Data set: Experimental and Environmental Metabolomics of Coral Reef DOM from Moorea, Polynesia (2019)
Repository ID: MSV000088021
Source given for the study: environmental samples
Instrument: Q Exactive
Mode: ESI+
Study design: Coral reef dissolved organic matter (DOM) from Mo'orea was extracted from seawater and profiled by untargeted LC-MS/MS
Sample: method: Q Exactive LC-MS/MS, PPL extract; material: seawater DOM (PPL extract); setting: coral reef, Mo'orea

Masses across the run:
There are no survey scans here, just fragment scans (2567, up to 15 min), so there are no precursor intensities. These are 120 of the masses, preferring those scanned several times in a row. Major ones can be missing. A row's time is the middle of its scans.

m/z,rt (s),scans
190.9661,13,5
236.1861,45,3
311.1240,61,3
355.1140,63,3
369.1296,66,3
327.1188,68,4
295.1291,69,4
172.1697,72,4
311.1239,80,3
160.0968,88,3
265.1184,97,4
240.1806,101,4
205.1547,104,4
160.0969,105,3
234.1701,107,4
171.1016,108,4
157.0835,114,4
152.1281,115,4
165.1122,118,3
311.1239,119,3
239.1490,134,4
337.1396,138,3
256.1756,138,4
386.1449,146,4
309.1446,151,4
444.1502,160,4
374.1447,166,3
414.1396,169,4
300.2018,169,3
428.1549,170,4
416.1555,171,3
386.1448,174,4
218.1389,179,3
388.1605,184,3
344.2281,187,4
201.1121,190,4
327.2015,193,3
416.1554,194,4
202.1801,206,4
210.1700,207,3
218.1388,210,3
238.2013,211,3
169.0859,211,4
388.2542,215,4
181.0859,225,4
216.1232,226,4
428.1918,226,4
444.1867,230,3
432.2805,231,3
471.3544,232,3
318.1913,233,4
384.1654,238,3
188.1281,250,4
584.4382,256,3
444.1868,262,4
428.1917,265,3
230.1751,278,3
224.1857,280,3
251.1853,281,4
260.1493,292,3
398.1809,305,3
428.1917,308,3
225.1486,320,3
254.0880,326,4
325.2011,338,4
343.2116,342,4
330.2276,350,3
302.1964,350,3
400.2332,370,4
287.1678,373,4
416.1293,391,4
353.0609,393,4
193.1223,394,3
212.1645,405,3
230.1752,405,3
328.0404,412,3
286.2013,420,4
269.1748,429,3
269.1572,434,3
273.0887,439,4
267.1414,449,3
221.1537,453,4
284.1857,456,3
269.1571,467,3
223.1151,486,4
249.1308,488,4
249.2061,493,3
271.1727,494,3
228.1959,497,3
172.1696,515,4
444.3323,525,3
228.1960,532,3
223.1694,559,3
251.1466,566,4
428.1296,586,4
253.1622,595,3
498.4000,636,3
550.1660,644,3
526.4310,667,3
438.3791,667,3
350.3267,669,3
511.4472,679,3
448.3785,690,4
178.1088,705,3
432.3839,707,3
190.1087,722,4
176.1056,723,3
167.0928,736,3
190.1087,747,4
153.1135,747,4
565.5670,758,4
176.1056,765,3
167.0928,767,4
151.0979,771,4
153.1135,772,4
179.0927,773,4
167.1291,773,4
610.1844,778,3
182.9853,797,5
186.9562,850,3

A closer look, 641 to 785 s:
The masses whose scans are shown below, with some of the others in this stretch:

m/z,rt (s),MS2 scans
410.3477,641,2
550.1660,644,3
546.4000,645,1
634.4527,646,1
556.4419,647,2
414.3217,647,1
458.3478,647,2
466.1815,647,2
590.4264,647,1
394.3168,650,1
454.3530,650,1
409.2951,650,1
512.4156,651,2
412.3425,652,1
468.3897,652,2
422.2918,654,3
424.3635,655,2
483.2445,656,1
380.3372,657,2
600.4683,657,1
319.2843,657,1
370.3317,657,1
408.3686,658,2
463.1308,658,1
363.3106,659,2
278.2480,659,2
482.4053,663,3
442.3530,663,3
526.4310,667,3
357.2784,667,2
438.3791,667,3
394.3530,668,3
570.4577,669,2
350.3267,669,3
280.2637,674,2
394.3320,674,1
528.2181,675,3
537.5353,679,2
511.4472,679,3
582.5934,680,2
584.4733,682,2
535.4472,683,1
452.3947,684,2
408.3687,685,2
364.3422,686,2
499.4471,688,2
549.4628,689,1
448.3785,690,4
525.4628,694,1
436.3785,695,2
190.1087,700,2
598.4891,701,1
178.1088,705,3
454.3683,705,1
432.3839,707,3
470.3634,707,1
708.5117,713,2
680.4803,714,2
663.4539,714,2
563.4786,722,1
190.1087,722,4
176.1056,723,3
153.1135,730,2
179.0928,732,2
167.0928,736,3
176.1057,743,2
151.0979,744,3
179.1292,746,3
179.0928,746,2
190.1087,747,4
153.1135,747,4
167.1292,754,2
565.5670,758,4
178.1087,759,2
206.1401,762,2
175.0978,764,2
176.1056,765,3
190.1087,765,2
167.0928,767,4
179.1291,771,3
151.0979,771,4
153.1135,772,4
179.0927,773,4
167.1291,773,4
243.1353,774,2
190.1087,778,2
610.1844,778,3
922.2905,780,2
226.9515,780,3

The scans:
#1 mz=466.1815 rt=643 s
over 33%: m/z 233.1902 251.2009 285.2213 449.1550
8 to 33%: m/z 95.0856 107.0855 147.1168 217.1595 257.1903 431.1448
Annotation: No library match. Formula candidates: C17H34NNaO10P+, score 0.08. Losses from the precursor: NH3 to 449.1550, H2O + NH3 to 431.1448. Fragments with one fitting formula: 147.1168 C11H15+, 107.0855 C8H11+, 95.0856 C7H11+.

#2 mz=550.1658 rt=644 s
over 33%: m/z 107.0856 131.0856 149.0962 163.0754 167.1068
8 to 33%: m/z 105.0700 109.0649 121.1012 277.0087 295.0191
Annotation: Level 4: C22H26F3N3O10 | [M+H]+.
Peaks:
  m/z 105.0700 C8H9+
  m/z 107.0856 C8H11+
  m/z 109.0649 C7H9O+
  m/z 131.0856 C10H11+
  m/z 149.0962 C10H13O+
  m/z 163.0754 C10H11O2+
  m/z 167.1068 C10H15O2+

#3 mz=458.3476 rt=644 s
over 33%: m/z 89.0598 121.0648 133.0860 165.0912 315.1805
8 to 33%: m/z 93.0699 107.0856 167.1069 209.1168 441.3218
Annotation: Tentatively CCCCCCCCCc1ccc(OCCOCCOCCOCCOCCO)cc1 or a related isomer (C25H44O6, [M+NH4]+).
Chance of each structure for C25H44O6 [M+NH4]+:
  CCCCCCCCCc1ccc(OCCOCCOCCOCCOCCO)cc1 0.27
  CCCCCCC(C)(C)c1ccc(OCCOCCOCCOCCOCCO)cc1 0.03
  none of these 0.70
Peaks:
  m/z 93.0699 C7H9+
  m/z 107.0856 C8H11+
  m/z 121.0648 C8H9O+
  m/z 165.0912 C10H13O2+
  m/z 167.1069 C10H15O2+
  m/z 209.1168 C12H17O3+
  m/z 315.1805 C16H27O6+
  m/z 441.3218 C25H45O6+ (loss of NH3)

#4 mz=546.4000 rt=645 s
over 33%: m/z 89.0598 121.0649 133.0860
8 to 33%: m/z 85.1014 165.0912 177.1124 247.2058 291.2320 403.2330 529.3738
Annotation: Tentatively CCCCCCCCCc1ccc(OCCOCCOCCOCCOCCOCCOCCO)cc1 or a related isomer (C29H52O8, [M+NH4]+).
Chance of each structure for C29H52O8 [M+NH4]+:
  CCCCCCCCCc1ccc(OCCOCCOCCOCCOCCOCCOCCO)cc1 0.22
  CCCCCCC(C)(C)c1ccc(OCCOCCOCCOCCOCCOCCOCCO)cc1 0.18
  none of these 0.60
Peaks:
  m/z 85.1014 C6H13+
  m/z 121.0649 C8H9O+
  m/z 165.0912 C10H13O2+
  m/z 247.2058 C17H27O+
  m/z 291.2320 C19H31O2+
  m/z 403.2330 C20H35O8+
  m/z 529.3738 C29H53O8+ (loss of NH3)

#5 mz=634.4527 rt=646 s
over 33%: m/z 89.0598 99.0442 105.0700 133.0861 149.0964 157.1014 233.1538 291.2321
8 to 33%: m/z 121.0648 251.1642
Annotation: [M+NH4]+ of C33H60O10; probably Nonoxynol-9, CCCCCCCCCc1ccc(OCCOCCOCCOCCOCCOCCOCCOCCOCCO)cc1 or a near isomer.
Peaks:
  m/z 89.0598 C4H9O2+
  m/z 99.0442 C5H7O2+
  m/z 105.0700 C8H9+
  m/z 121.0648 C8H9O+
  m/z 133.0861 C6H13O3+
  m/z 149.0964 C10H13O+
  m/z 157.1014 C12H13+
  m/z 233.1538 C15H21O2+
  m/z 251.1642 C15H23O3+
  m/z 291.2321 C19H31O2+

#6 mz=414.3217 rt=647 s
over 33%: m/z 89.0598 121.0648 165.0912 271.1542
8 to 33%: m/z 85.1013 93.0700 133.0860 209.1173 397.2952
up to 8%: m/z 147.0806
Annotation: C23H44NO5+; most likely C23H40O5 as [M+NH4]+. No structure assigned.
Peaks:
  m/z 85.1013 C6H13+
  m/z 93.0700 C7H9+
  m/z 121.0648 C8H9O+
  m/z 147.0806 C10H11O+
  m/z 165.0912 C10H13O2+
  m/z 209.1173 C12H17O3+
  m/z 271.1542 C14H23O5+
  m/z 397.2952 C23H41O5+ (loss of NH3)

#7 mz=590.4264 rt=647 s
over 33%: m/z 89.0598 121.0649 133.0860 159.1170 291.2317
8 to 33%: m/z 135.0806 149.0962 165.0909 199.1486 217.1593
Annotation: Tentatively CCCCCCCCCc1ccc(OCCOCCOCCOCCOCCOCCOCCOCCO)cc1 or a related isomer (C31H56O9, [M+NH4]+).
Chance of each structure for C31H56O9 [M+NH4]+:
  CCCCCCCCCc1ccc(OCCOCCOCCOCCOCCOCCOCCOCCO)cc1 0.24
  CCCCCCC(C)(C)c1ccc(OCCOCCOCCOCCOCCOCCOCCOCCO)cc1 0.08
  CCCCCCCCCc1ccccc1OCCOCCOCCOCCOCCOCCOCCOCCO 0.08
  none of these 0.60
Peaks:
  m/z 121.0649 C8H9O+
  m/z 135.0806 C9H11O+
  m/z 149.0962 C10H13O+
  m/z 159.1170 C12H15+
  m/z 165.0909 C10H13O2+
  m/z 199.1486 C15H19+
  m/z 217.1593 C15H21O+
  m/z 291.2317 C19H31O2+

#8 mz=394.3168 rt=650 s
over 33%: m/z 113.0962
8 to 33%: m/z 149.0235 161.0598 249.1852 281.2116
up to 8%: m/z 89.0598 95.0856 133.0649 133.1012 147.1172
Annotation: Tentative composition C20H44NO6+.
Peaks:
  m/z 89.0598 C4H9O2+
  m/z 95.0856 C7H11+
  m/z 113.0962 C7H13O+
  m/z 133.0649 C9H9O+
  m/z 133.1012 C10H13+
  m/z 147.1172 C11H15+
  m/z 281.2116 C17H29O3+

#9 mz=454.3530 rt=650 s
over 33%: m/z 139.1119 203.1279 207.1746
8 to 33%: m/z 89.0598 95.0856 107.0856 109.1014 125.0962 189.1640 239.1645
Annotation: Tentative composition C26H48NO5+.
Peaks:
  m/z 95.0856 C7H11+
  m/z 107.0856 C8H11+
  m/z 109.1014 C8H13+
  m/z 125.0962 C8H13O+
  m/z 139.1119 C9H15O+
  m/z 189.1640 C14H21+
  m/z 203.1279 C10H19O4+
  m/z 207.1746 C14H23O+
  m/z 239.1645 C14H23O3+

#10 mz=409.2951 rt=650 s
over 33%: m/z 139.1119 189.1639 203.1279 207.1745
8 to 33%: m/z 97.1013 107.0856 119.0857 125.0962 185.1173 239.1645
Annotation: Tentative composition C24H41O5+.
Peaks:
  m/z 97.1013 C7H13+
  m/z 107.0856 C8H11+
  m/z 119.0857 C9H11+
  m/z 125.0962 C8H13O+
  m/z 139.1119 C9H15O+
  m/z 185.1173 C10H17O3+
  m/z 189.1639 C14H21+
  m/z 203.1279 C10H19O4+
  m/z 207.1745 C14H23O+
  m/z 239.1645 C14H23O3+

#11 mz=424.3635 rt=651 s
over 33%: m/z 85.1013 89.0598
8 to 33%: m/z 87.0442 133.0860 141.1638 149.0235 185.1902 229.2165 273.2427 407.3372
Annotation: [M+NH4]+ of C22H46O6; probably Laureth-5, CCCCCCCCCCCCOCCOCCOCCOCCOCCO or a near isomer. Class: Organooxygen compounds.
Peaks:
  m/z 85.1013 C6H13+
  m/z 87.0442 C4H7O2+
  m/z 141.1638 C10H21+
  m/z 185.1902 C12H25O+
  m/z 229.2165 C14H29O2+
  m/z 407.3372 C22H47O6+ (loss of NH3)

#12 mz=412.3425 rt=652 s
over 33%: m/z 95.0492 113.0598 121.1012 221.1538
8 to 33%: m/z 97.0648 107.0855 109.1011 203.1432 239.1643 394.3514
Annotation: C24H46NO4+; most likely C24H42O4 as [M+NH4]+. No structure assigned.
Peaks:
  m/z 95.0492 C6H7O+
  m/z 97.0648 C6H9O+
  m/z 107.0855 C8H11+
  m/z 109.1011 C8H13+
  m/z 113.0598 C6H9O2+
  m/z 203.1432 C14H19O+
  m/z 221.1538 C14H21O2+
  m/z 239.1643 C14H23O3+

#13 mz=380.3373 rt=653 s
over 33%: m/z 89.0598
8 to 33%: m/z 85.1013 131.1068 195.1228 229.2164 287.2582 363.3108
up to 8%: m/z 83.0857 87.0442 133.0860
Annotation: [M+NH4]+ of C20H42O5: 3,6,9,12-Tetraoxatetracosan-1-ol, CCCCCCCCCCCCOCCOCCOCCOCCO, or an isomer much like it.
Chance of each structure for C20H42O5 [M+NH4]+:
  3,6,9,12-Tetraoxatetracosan-1-ol, CCCCCCCCCCCCOCCOCCOCCOCCO 0.33
  CCCCCCCCCCOCCOCCOCC(C)OCC(C)O (in silico) 0.07
  none of these 0.60
Peaks:
  m/z 83.0857 C6H11+
  m/z 85.1013 C6H13+
  m/z 87.0442 C4H7O2+
  m/z 131.1068 C7H15O2+
  m/z 195.1228 C8H19O5+
  m/z 287.2582 C17H35O3+
  m/z 363.3108 C20H43O5+ (loss of NH3)

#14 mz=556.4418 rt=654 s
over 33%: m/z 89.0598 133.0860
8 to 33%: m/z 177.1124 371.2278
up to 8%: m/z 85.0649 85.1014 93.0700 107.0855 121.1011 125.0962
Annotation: [M+NH4]+ of C28H58O9; probably Octaethylene glycol monododecyl ether, CCCCCCCCCCCCOCCOCCOCCOCCOCCOCCOCCOCCO or a near isomer. Class: Organooxygen compounds.
Peaks:
  m/z 85.0649 C5H9O+
  m/z 85.1014 C6H13+
  m/z 89.0598 C4H9O2+
  m/z 93.0700 C7H9+
  m/z 107.0855 C8H11+
  m/z 125.0962 C8H13O+
  m/z 133.0860 C6H13O3+
  m/z 177.1124 C8H17O4+
  m/z 371.2278 C16H35O9+

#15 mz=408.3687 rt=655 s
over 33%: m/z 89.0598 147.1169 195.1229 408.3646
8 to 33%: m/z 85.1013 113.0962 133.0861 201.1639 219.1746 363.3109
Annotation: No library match. No formula scored well. Losses from the precursor: C2H7N to 363.3109. Fragments with one fitting formula: 147.1169 C11H15+, 133.0861 C6H13O3+, 113.0962 C7H13O+, 89.0598 C4H9O2+, 85.1013 C6H13+. Possible markers: 89.0598 (polyethylene glycol unit).

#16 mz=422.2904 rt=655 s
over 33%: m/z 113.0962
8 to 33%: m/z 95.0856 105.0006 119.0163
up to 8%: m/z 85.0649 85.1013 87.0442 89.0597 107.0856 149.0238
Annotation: Tentative composition C24H40NO5+. A better scan would help confirm this.
Peaks:
  m/z 85.0649 C5H9O+
  m/z 85.1013 C6H13+
  m/z 87.0442 C4H7O2+
  m/z 95.0856 C7H11+
  m/z 107.0856 C8H11+
  m/z 113.0962 C7H13O+
  m/z 149.0238 C8H5O3+

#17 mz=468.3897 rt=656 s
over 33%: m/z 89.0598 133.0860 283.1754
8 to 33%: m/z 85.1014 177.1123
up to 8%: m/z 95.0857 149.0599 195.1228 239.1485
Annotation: C24H54NO7+; most likely C24H50O7 as [M+NH4]+. No structure assigned.
Chance of each structure for C24H50O7 [M+NH4]+:
  Hexaethylene glycol monododecyl ether, CCCCCCCCCCCCOCCOCCOCCOCCOCCOCCO 0.38
  CCCCCCCCCCC(C)OCCOCCOCCOCCOCCOCCO (in silico) 0.05
  none of these 0.57
Peaks:
  m/z 85.1014 C6H13+
  m/z 149.0599 C9H9O2+
  m/z 195.1228 C8H19O5+
  m/z 283.1754 C12H27O7+

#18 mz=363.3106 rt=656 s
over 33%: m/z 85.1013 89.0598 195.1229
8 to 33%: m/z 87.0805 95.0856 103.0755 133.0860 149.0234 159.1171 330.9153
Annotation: Comes out with scan 13, and together they fit one molecule, C20H42O5, as [M+NH4]+ there and [M+H]+ here. Tentatively 3,6,9,12-Tetraoxatetracosan-1-ol, CCCCCCCCCCCCOCCOCCOCCOCCO or a related isomer (C20H42O5, [M+H]+). Class: Organooxygen compounds.
Chance of each structure for C20H42O5 [M+H]+:
  3,6,9,12-Tetraoxatetracosan-1-ol, CCCCCCCCCCCCOCCOCCOCCOCCO 0.29
  2-[2-[2-[2-(3-methylundecoxy)ethoxy]ethoxy]ethoxy]ethanol, CCCCCCCCC(C)CCOCCOCCOCCOCCO 0.03
  none of these 0.68
Peaks:
  m/z 85.1013 C6H13+
  m/z 87.0805 C5H11O+
  m/z 95.0856 C7H11+
  m/z 103.0755 C5H11O2+
  m/z 159.1171 C12H15+
  m/z 195.1229 C8H19O5+

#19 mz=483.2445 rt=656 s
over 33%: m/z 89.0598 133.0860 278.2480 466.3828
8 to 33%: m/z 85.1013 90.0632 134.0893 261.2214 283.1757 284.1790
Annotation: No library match. No formula scored well. Fragments with one fitting formula: 133.0860 C6H13O3+, 89.0598 C4H9O2+, 85.1013 C6H13+. Possible markers: 133.0860 (polyethylene glycol unit), 89.0598 (polyethylene glycol unit).

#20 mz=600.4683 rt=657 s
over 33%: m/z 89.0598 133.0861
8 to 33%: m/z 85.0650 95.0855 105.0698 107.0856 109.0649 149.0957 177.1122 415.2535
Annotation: [M+NH4]+ of C30H62O10; probably Polidocanol, CCCCCCCCCCCCOCCOCCOCCOCCOCCOCCOCCOCCOCCO or a near isomer.
Peaks:
  m/z 85.0650 C5H9O+
  m/z 89.0598 C4H9O2+
  m/z 95.0855 C7H11+
  m/z 105.0698 C8H9+
  m/z 107.0856 C8H11+
  m/z 109.0649 C7H9O+
  m/z 133.0861 C6H13O3+
  m/z 149.0957 C10H13O+
  m/z 177.1122 C8H17O4+
  m/z 415.2535 C18H39O10+

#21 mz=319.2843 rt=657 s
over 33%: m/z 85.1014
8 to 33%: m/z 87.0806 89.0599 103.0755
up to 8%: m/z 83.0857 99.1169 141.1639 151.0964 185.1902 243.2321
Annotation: Tentatively Triethylene Glycol Monododecyl Ether, CCCCCCCCCCCCOCCOCCOCCO or a related isomer (C18H38O4, [M+H]+). Class: Organooxygen compounds.
Peaks:
  m/z 83.0857 C6H11+
  m/z 85.1014 C6H13+
  m/z 87.0806 C5H11O+
  m/z 99.1169 C7H15+
  m/z 103.0755 C5H11O2+
  m/z 141.1639 C10H21+
  m/z 151.0964 C6H15O4+
  m/z 243.2321 C15H31O2+ (loss of C3H8O2)

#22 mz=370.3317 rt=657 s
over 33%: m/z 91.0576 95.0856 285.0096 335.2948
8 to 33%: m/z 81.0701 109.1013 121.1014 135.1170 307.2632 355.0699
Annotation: C22H44NO3+; most likely C22H40O3 as [M+NH4]+. No structure assigned.
Peaks:
  m/z 81.0701 C6H9+
  m/z 95.0856 C7H11+
  m/z 109.1013 C8H13+
  m/z 135.1170 C10H15+
  m/z 307.2632 C20H35O2+
  m/z 335.2948 C22H39O2+ (loss of H2O + NH3)

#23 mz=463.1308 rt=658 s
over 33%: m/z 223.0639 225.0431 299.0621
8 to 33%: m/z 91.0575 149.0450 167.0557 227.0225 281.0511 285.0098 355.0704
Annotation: Likely siloxane background ion.

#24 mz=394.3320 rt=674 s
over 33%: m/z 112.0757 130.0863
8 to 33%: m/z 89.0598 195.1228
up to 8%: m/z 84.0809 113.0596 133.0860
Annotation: C24H44NO3+; most likely C24H43NO3 as [M+H]+. No structure assigned.
Peaks:
  m/z 84.0809 C5H10N+
  m/z 112.0757 C6H10NO+
  m/z 130.0863 C6H12NO2+

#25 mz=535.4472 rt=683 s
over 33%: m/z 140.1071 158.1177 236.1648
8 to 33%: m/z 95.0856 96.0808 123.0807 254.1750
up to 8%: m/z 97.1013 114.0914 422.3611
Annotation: The ion is C32H59N2O4+.
Peaks:
  m/z 95.0856 C7H11+
  m/z 96.0808 C6H10N+
  m/z 97.1013 C7H13+
  m/z 114.0914 C6H12NO+
  m/z 140.1071 C8H14NO+
  m/z 158.1177 C8H16NO2+
  m/z 236.1648 C14H22NO2+
  m/z 254.1750 C14H24NO3+

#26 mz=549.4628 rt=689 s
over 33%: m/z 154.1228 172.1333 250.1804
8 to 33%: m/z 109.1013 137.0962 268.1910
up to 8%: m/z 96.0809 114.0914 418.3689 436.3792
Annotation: Tentative composition C33H61N2O4+. Another ion of the same compound would help confirm this.
Peaks:
  m/z 96.0809 C6H10N+
  m/z 109.1013 C8H13+
  m/z 114.0914 C6H12NO+
  m/z 137.0962 C9H13O+
  m/z 154.1228 C9H16NO+
  m/z 172.1333 C9H18NO2+
  m/z 250.1804 C15H24NO2+
  m/z 268.1910 C15H26NO3+
  m/z 418.3689 C27H48NO2+

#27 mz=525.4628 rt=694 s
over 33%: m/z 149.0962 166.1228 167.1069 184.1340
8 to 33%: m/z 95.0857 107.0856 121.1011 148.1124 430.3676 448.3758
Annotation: The ion is C31H61N2O4+.
Peaks:
  m/z 95.0857 C7H11+
  m/z 107.0856 C8H11+
  m/z 148.1124 C10H14N+
  m/z 149.0962 C10H13O+
  m/z 166.1228 C10H16NO+
  m/z 167.1069 C10H15O2+
  m/z 184.1340 C10H18NO2+
  m/z 430.3676 C28H48NO2+

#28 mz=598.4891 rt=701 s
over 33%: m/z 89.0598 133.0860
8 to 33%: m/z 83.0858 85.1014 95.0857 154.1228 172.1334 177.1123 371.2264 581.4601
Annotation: The ion is C31H68NO9+.
Peaks:
  m/z 83.0858 C6H11+
  m/z 85.1014 C6H13+
  m/z 95.0857 C7H11+
  m/z 154.1228 C9H16NO+
  m/z 172.1334 C9H18NO2+

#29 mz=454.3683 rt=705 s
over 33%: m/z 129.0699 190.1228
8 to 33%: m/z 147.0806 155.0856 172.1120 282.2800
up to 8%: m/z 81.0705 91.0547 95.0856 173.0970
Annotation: Tentative composition C30H48NO2+.
Peaks:
  m/z 81.0705 C6H9+
  m/z 91.0547 C7H7+
  m/z 95.0856 C7H11+
  m/z 129.0699 C10H9+
  m/z 147.0806 C10H11O+
  m/z 155.0856 C12H11+
  m/z 172.1120 C12H14N+
  m/z 173.0970 C12H13O+
  m/z 190.1228 C12H16NO+
  m/z 282.2800 C18H36NO+

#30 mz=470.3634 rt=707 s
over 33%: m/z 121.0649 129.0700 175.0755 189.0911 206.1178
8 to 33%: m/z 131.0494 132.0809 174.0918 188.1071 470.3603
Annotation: Tentative composition C30H48NO3+.
Peaks:
  m/z 121.0649 C8H9O+
  m/z 129.0700 C10H9+
  m/z 131.0494 C9H7O+
  m/z 132.0809 C9H10N+
  m/z 174.0918 C11H12NO+
  m/z 175.0755 C11H11O2+
  m/z 188.1071 C12H14NO+
  m/z 189.0911 C12H13O2+
  m/z 206.1178 C12H16NO2+
  m/z 470.3603 C30H48NO3+ precursor

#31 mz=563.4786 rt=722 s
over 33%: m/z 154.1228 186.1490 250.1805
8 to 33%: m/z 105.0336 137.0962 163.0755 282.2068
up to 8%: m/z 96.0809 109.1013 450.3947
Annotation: Tentative composition C34H63N2O4+.
Peaks:
  m/z 96.0809 C6H10N+
  m/z 105.0336 C7H5O+
  m/z 109.1013 C8H13+
  m/z 137.0962 C9H13O+
  m/z 154.1228 C9H16NO+
  m/z 163.0755 C10H11O2+
  m/z 186.1490 C10H20NO2+
  m/z 250.1805 C15H24NO2+
  m/z 282.2068 C16H28NO3+
  m/z 450.3947 C28H52NO3+

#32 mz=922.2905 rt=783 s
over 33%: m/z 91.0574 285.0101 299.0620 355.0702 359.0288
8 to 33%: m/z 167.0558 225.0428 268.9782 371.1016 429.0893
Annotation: Likely siloxane background ion.

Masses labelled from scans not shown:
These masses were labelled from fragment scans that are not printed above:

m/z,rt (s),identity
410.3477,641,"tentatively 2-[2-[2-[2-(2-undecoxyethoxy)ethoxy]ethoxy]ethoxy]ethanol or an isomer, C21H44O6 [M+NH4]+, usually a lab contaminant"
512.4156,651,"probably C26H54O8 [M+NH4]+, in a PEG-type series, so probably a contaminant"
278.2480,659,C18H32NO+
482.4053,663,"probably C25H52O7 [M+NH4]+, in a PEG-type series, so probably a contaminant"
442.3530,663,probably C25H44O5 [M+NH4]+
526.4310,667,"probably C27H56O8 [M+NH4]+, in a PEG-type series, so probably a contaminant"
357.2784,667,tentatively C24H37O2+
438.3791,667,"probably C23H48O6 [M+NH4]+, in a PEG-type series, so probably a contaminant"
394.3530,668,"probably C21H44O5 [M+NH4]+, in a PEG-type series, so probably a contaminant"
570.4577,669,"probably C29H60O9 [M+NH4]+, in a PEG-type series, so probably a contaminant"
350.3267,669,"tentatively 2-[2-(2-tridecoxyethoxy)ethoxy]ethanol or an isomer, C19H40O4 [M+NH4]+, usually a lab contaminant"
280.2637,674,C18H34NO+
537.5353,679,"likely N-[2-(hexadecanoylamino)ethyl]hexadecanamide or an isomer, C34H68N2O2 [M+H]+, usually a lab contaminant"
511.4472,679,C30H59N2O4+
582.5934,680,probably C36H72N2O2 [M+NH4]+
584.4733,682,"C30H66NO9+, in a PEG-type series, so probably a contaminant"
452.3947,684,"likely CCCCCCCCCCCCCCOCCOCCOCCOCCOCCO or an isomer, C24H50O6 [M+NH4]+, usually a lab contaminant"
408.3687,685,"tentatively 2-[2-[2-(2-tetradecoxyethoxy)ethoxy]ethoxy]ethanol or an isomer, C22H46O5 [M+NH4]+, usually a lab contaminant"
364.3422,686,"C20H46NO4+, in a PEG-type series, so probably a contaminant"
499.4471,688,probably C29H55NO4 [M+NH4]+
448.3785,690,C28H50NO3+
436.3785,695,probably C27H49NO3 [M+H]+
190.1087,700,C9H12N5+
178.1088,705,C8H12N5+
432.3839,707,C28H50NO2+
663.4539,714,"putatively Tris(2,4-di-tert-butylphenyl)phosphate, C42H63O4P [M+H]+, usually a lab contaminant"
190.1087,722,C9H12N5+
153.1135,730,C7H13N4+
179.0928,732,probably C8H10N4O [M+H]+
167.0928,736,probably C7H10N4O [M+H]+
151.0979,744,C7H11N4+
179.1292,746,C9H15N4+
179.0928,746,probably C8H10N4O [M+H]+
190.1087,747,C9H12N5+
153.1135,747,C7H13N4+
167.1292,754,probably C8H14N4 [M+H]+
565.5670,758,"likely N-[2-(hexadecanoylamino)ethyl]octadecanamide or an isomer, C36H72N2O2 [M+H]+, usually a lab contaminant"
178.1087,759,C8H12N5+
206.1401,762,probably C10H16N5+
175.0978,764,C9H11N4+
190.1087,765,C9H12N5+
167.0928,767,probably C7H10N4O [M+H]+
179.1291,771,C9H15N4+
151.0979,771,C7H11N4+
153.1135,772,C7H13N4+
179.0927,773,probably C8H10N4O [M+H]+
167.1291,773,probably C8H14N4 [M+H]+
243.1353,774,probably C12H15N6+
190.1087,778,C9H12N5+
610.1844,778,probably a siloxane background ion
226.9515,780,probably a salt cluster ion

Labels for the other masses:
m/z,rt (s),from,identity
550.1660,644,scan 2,probably C22H26F3N3O10 [M+H]+
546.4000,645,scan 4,"tentatively CCCCCCCCCc1ccc(OCCOCCOCCOCCOCCOCCOCCO)cc1 or an isomer, C29H52O8 [M+NH4]+, usually a lab contaminant"
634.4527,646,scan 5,"likely Nonoxynol-9 or an isomer, C33H60O10 [M+NH4]+, usually a lab contaminant"
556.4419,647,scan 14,"likely Octaethylene glycol monododecyl ether or an isomer, C28H58O9 [M+NH4]+, usually a lab contaminant"
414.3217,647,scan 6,"probably C23H40O5 [M+NH4]+, in a PEG-type series, so probably a contaminant"
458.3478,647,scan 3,"tentatively CCCCCCCCCc1ccc(OCCOCCOCCOCCOCCO)cc1 or an isomer, C25H44O6 [M+NH4]+, usually a lab contaminant"
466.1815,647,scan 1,unlabelled
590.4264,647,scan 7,"tentatively CCCCCCCCCc1ccc(OCCOCCOCCOCCOCCOCCOCCOCCO)cc1 or an isomer, C31H56O9 [M+NH4]+, usually a lab contaminant"
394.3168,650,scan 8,tentatively C20H44NO6+
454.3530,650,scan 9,tentatively C26H48NO5+
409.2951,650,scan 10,tentatively C24H41O5+
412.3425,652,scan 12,probably C24H42O4 [M+NH4]+
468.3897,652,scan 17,"probably C24H50O7 [M+NH4]+, in a PEG-type series, so probably a contaminant"
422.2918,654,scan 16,tentatively C24H40NO5+
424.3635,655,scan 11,"likely Laureth-5 or an isomer, C22H46O6 [M+NH4]+, usually a lab contaminant"
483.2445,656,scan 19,unlabelled
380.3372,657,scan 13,"3,6,9,12-Tetraoxatetracosan-1-ol or an isomer, C20H42O5 [M+NH4]+, usually a lab contaminant"
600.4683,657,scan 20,"likely Polidocanol or an isomer, C30H62O10 [M+NH4]+, usually a lab contaminant"
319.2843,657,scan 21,"tentatively Triethylene Glycol Monododecyl Ether or an isomer, C18H38O4 [M+H]+, usually a lab contaminant"
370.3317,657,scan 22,probably C22H40O3 [M+NH4]+
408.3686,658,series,"probably a PEG-type polymer or detergent, in a series with steps of C2H4O"
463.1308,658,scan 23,probably a siloxane background ion
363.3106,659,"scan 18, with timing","probably [M+H]+ of the molecule that gives 380.3372 (3,6,9,12-Tetraoxatetracosan-1-ol or an isomer), usually a lab contaminant"
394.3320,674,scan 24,probably C24H43NO3 [M+H]+
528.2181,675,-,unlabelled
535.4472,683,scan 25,C32H59N2O4+
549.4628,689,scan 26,tentatively C33H61N2O4+
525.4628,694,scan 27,C31H61N2O4+
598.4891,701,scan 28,"C31H68NO9+, in a PEG-type series, so probably a contaminant"
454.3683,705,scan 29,tentatively C30H48NO2+
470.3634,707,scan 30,tentatively C30H48NO3+
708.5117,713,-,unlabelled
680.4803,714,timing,"probably [M+NH4]+ of the molecule that gives 663.4539 (putatively Tris(2,4-di-tert-butylphenyl)phosphate), usually a lab contaminant"
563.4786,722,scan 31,tentatively C34H63N2O4+
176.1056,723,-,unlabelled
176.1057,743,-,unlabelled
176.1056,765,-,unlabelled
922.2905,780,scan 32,probably a siloxane background ion

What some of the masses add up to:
- At 657 s, 2 masses probably come from one molecule, 3,6,9,12-Tetraoxatetracosan-1-ol or an isomer (C20H42O5), usually a lab contaminant: 380.3372 [M+NH4]+ and 363.3106 [M+H]+.
- At 714 s, 2 masses probably come from one molecule, putatively Tris(2,4-di-tert-butylphenyl)phosphate (C42H63O4P), usually a lab contaminant: 663.4539 [M+H]+ and 680.4803 [M+NH4]+.